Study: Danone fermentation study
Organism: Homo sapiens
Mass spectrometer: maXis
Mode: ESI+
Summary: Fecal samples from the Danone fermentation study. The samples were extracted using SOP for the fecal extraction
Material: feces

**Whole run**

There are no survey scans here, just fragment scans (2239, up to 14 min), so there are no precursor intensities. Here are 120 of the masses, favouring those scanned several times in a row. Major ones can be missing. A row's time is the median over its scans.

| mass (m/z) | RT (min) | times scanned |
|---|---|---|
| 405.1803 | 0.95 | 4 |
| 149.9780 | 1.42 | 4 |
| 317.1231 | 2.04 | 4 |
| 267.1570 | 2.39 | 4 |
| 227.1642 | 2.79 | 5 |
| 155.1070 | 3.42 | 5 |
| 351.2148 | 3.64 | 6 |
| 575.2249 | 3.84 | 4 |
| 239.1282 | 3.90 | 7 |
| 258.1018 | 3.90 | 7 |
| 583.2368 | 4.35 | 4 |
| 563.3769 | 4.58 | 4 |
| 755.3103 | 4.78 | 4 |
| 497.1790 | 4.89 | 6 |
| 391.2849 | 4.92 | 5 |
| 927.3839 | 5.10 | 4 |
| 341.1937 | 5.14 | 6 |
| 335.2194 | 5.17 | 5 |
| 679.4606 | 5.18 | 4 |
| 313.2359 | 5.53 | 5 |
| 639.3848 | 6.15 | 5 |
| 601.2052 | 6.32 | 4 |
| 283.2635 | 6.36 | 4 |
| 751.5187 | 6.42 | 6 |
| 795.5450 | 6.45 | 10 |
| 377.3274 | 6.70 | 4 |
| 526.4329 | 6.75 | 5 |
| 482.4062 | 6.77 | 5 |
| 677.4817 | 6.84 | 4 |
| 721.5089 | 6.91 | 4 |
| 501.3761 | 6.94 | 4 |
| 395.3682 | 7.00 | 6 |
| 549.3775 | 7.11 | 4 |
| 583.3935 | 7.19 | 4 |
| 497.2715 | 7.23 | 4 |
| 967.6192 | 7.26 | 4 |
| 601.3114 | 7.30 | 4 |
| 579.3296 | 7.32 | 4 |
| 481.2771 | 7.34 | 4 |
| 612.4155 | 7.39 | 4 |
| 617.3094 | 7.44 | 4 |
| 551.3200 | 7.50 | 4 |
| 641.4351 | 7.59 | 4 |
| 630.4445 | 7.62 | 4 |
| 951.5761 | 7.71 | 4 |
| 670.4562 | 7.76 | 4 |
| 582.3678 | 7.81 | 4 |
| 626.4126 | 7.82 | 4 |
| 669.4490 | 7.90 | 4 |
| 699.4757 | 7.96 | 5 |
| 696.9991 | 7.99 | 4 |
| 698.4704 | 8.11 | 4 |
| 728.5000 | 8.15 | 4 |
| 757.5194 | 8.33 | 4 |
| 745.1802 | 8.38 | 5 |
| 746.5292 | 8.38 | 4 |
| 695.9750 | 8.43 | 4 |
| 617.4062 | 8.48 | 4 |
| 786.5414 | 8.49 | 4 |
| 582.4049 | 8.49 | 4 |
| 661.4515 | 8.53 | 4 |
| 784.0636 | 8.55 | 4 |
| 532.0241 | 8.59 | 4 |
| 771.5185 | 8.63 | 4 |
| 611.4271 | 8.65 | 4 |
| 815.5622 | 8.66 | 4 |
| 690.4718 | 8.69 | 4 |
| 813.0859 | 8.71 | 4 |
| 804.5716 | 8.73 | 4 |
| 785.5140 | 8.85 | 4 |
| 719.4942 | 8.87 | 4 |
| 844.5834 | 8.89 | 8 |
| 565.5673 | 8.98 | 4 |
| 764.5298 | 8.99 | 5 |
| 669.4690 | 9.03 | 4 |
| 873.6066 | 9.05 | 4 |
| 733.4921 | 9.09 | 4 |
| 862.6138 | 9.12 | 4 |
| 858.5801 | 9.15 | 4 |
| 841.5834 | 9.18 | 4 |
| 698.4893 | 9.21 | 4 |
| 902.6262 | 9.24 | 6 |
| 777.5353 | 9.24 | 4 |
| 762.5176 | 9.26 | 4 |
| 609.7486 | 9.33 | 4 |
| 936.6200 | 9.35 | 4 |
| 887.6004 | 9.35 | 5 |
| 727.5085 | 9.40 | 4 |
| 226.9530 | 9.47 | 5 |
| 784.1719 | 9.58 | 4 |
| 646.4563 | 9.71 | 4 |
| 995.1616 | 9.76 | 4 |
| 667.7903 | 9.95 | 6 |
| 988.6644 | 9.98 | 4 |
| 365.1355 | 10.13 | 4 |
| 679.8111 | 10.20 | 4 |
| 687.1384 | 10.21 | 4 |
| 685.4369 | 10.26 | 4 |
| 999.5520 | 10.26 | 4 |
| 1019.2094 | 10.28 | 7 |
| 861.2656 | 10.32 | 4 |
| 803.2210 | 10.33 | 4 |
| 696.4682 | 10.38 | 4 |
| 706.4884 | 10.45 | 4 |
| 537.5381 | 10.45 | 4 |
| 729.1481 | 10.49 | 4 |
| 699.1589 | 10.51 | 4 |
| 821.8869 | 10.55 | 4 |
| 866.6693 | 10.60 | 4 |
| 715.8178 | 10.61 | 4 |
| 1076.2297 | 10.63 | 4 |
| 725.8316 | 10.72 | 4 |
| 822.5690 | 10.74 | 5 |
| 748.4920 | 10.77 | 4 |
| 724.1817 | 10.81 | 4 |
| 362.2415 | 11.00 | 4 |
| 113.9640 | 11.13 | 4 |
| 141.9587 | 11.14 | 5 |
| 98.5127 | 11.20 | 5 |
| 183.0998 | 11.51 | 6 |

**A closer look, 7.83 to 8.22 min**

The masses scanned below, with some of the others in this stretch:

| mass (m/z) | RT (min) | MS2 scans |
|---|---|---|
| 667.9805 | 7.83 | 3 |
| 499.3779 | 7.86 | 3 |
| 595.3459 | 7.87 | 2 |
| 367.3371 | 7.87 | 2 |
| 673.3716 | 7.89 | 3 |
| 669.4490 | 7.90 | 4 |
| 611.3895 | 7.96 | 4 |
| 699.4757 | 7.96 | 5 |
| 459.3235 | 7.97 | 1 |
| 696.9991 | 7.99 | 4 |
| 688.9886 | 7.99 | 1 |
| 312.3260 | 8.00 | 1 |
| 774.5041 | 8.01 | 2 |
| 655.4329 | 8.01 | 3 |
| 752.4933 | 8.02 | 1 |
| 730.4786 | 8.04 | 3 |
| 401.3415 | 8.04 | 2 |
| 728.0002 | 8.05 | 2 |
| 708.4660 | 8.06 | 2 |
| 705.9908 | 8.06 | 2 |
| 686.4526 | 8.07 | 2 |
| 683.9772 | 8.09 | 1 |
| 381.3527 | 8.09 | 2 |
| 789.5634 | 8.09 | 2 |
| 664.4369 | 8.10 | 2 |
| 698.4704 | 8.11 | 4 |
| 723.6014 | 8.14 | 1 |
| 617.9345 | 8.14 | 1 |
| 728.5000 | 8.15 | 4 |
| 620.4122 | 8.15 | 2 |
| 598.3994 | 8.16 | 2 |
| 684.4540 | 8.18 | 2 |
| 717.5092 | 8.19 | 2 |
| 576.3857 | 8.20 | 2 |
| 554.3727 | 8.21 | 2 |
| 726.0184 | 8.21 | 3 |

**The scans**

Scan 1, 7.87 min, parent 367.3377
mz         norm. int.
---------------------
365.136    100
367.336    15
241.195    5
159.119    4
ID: The ion is C27H43+. This scan alone may not settle the call. Much of the strong signal is not assigned to this ion.

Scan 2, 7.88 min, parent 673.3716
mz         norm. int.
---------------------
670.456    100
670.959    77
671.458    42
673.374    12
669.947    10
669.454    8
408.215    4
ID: Tentative composition C39H54NaO8+. Another ion of the same compound would help confirm this. Much of the strong signal is not assigned to this ion.

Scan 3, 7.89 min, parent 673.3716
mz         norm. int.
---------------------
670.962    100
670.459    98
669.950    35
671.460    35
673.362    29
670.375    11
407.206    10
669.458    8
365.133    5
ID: Tentative composition C39H54NaO8+. Another ion of the same compound would help confirm this. Much of the strong signal is not assigned to this ion.

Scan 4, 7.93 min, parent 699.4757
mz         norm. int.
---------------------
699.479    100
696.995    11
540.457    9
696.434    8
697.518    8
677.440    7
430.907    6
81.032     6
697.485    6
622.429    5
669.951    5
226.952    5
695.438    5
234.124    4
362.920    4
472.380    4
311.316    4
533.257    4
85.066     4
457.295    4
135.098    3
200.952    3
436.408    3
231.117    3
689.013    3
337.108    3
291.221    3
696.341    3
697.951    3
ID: Tentative composition C40H68NaO8+. Another ion of the same compound would help confirm this.

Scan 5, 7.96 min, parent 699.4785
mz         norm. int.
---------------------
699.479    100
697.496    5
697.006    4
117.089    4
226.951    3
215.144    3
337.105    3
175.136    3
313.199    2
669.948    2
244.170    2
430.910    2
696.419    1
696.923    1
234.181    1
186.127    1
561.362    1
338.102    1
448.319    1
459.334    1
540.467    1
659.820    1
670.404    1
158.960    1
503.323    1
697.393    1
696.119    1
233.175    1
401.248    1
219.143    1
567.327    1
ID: Tentative composition C40H68NaO8+. Another ion of the same compound would help confirm this.

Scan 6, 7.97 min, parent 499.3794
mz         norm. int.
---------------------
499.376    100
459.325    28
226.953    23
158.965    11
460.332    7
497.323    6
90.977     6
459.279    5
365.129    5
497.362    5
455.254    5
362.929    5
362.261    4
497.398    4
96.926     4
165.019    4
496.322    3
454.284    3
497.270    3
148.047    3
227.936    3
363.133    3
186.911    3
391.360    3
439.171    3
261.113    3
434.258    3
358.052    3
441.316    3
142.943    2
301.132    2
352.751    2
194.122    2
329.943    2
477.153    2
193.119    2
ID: Tentative composition C32H51O4+. This scan alone may not settle the call.

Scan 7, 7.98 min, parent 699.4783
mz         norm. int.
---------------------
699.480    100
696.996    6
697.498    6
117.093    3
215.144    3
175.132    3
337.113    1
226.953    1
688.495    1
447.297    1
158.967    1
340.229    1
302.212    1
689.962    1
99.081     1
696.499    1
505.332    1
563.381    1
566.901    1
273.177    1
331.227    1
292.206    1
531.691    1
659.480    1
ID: Tentative composition C40H68NaO8+. Another ion of the same compound would help confirm this.

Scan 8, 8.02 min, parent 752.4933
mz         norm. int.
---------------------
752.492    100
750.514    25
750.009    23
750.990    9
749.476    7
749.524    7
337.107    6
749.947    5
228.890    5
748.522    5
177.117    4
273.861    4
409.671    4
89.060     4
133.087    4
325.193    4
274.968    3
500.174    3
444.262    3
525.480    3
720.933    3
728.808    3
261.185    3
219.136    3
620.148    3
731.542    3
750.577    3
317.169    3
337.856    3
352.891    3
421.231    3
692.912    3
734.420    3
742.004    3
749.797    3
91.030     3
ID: Small ions: 133.087 C6H13O3+, 89.060 C4H9O2+.

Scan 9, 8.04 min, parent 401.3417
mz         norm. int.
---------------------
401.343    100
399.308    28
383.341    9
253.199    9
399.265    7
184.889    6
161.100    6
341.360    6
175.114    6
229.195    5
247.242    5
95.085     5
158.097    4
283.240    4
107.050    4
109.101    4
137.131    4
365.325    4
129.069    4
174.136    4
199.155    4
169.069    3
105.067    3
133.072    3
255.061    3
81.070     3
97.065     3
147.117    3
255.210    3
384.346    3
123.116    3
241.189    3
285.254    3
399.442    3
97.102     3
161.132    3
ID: Tentative composition C27H45O2+.

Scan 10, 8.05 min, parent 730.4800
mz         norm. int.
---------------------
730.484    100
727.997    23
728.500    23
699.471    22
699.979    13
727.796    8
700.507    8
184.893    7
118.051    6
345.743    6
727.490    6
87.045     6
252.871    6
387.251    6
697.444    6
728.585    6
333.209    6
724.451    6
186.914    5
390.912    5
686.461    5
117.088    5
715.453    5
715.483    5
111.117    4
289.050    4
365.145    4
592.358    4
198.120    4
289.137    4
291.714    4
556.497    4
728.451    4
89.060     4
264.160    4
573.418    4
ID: Small ions: 111.117 C8H15+, 89.060 C4H9O2+.

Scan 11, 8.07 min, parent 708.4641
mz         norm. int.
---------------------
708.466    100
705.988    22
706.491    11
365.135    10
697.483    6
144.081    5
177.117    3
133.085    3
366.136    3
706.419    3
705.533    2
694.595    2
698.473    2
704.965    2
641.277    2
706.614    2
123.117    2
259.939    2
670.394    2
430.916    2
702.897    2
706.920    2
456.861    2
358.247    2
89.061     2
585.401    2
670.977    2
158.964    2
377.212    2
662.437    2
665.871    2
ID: Small ions: 144.081 C10H10N+, 123.117 C9H15+.

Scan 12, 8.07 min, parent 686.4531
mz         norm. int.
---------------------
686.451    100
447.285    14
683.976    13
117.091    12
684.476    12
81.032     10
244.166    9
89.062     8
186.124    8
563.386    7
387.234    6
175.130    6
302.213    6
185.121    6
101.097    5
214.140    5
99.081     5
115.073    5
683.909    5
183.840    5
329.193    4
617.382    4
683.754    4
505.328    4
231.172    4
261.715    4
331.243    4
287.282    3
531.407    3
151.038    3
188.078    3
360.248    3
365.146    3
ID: Tentative composition C35H70KNO7P+. Another ion of the same compound would help confirm this.

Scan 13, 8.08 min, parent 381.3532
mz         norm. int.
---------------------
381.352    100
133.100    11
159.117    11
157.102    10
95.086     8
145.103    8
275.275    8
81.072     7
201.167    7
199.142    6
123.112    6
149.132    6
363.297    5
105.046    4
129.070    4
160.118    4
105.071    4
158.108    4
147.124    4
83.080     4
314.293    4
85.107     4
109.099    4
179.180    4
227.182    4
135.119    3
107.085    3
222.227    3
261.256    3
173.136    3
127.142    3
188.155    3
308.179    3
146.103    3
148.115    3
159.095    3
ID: The ion is C28H45+. This scan alone may not settle the call.

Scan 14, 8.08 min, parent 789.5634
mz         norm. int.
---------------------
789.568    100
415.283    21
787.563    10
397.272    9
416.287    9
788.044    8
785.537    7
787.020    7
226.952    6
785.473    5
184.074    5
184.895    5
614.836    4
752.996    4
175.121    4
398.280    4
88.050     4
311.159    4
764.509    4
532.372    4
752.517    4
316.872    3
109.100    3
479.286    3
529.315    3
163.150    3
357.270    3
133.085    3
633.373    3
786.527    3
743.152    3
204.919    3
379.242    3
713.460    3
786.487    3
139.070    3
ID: Tentative composition C48H78NaO7+.

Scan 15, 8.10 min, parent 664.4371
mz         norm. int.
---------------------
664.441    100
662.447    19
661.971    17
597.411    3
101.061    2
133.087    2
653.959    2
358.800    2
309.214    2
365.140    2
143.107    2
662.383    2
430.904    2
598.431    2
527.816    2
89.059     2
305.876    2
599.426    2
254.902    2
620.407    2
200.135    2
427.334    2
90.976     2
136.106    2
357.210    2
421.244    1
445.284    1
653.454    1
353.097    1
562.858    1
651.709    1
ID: Small ions: 143.107 C8H15O2+, 89.059 C4H9O2+.

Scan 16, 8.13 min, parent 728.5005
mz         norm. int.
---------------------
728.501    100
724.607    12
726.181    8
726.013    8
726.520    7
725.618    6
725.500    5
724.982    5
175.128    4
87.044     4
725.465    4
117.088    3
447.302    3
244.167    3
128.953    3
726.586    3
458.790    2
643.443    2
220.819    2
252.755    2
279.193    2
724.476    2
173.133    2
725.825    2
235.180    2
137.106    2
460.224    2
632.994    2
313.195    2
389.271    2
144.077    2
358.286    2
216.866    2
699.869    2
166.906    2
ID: Small ions: 173.133 C13H17+, 87.044 C4H7O2+.

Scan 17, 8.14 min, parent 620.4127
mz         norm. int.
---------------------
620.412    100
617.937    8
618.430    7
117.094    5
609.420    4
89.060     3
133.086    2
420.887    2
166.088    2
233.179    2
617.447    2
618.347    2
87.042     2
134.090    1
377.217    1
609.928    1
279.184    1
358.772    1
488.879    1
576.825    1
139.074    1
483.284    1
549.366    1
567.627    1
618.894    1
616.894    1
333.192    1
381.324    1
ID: Small ions: 133.086 C6H13O3+, 89.060 C4H9O2+.

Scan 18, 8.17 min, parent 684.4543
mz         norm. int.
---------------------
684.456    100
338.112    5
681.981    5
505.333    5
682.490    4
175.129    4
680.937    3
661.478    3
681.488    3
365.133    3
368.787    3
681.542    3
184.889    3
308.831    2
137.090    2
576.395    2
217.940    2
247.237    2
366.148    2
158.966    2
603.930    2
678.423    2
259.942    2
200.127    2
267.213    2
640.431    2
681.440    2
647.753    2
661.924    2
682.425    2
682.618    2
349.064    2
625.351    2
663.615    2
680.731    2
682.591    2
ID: Tentative composition C44H60NO5+. The selected precursor is its M+2 isotope peak.

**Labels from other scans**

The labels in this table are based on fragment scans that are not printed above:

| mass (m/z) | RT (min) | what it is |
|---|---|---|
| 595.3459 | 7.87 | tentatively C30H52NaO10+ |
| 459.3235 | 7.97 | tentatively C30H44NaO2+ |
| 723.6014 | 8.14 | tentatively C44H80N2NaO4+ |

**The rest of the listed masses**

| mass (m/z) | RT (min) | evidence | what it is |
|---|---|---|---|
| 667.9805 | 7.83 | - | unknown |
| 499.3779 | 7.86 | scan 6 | tentatively C32H51O4+ |
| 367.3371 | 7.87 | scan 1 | probably C27H43+ (the spectrum may be mixed) |
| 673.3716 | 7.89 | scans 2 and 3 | tentatively C39H54NaO8+ (the spectrum may be mixed) |
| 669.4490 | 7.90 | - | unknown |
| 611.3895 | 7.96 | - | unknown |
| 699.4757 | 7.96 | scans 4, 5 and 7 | tentatively C40H68NaO8+ |
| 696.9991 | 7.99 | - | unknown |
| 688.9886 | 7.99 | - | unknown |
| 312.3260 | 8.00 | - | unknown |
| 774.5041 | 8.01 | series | likely an ethoxylated polymer, in a series with steps of C2H4O |
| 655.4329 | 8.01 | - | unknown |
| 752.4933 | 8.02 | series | likely an ethoxylated polymer, in a series with steps of C2H4O |
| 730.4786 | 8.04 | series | likely an ethoxylated polymer, in a series with steps of C2H4O |
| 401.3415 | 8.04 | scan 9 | tentatively C27H45O2+ |
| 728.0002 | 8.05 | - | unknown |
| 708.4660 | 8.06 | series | likely an ethoxylated polymer, in a series with steps of C2H4O |
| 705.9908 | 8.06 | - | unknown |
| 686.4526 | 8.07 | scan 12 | tentatively C35H70KNO7P+, in a PEG-type series, so probably a contaminant |
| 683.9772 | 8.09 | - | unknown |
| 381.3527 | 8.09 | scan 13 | probably C28H45+ |
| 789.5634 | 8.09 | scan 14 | tentatively C48H78NaO7+ |
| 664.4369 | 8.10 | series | likely an ethoxylated polymer, in a series with steps of C2H4O |
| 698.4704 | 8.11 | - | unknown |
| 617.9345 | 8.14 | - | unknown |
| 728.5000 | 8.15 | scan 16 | unknown |
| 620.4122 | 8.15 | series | likely an ethoxylated polymer, in a series with steps of C2H4O |
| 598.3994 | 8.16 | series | likely an ethoxylated polymer, in a series with steps of C2H4O |
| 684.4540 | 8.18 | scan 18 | perhaps an isotope peak of C44H60NO5+ |
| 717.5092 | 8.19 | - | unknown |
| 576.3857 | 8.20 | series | likely an ethoxylated polymer, in a series with steps of C2H4O |
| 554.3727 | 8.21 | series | likely an ethoxylated polymer, in a series with steps of C2H4O |
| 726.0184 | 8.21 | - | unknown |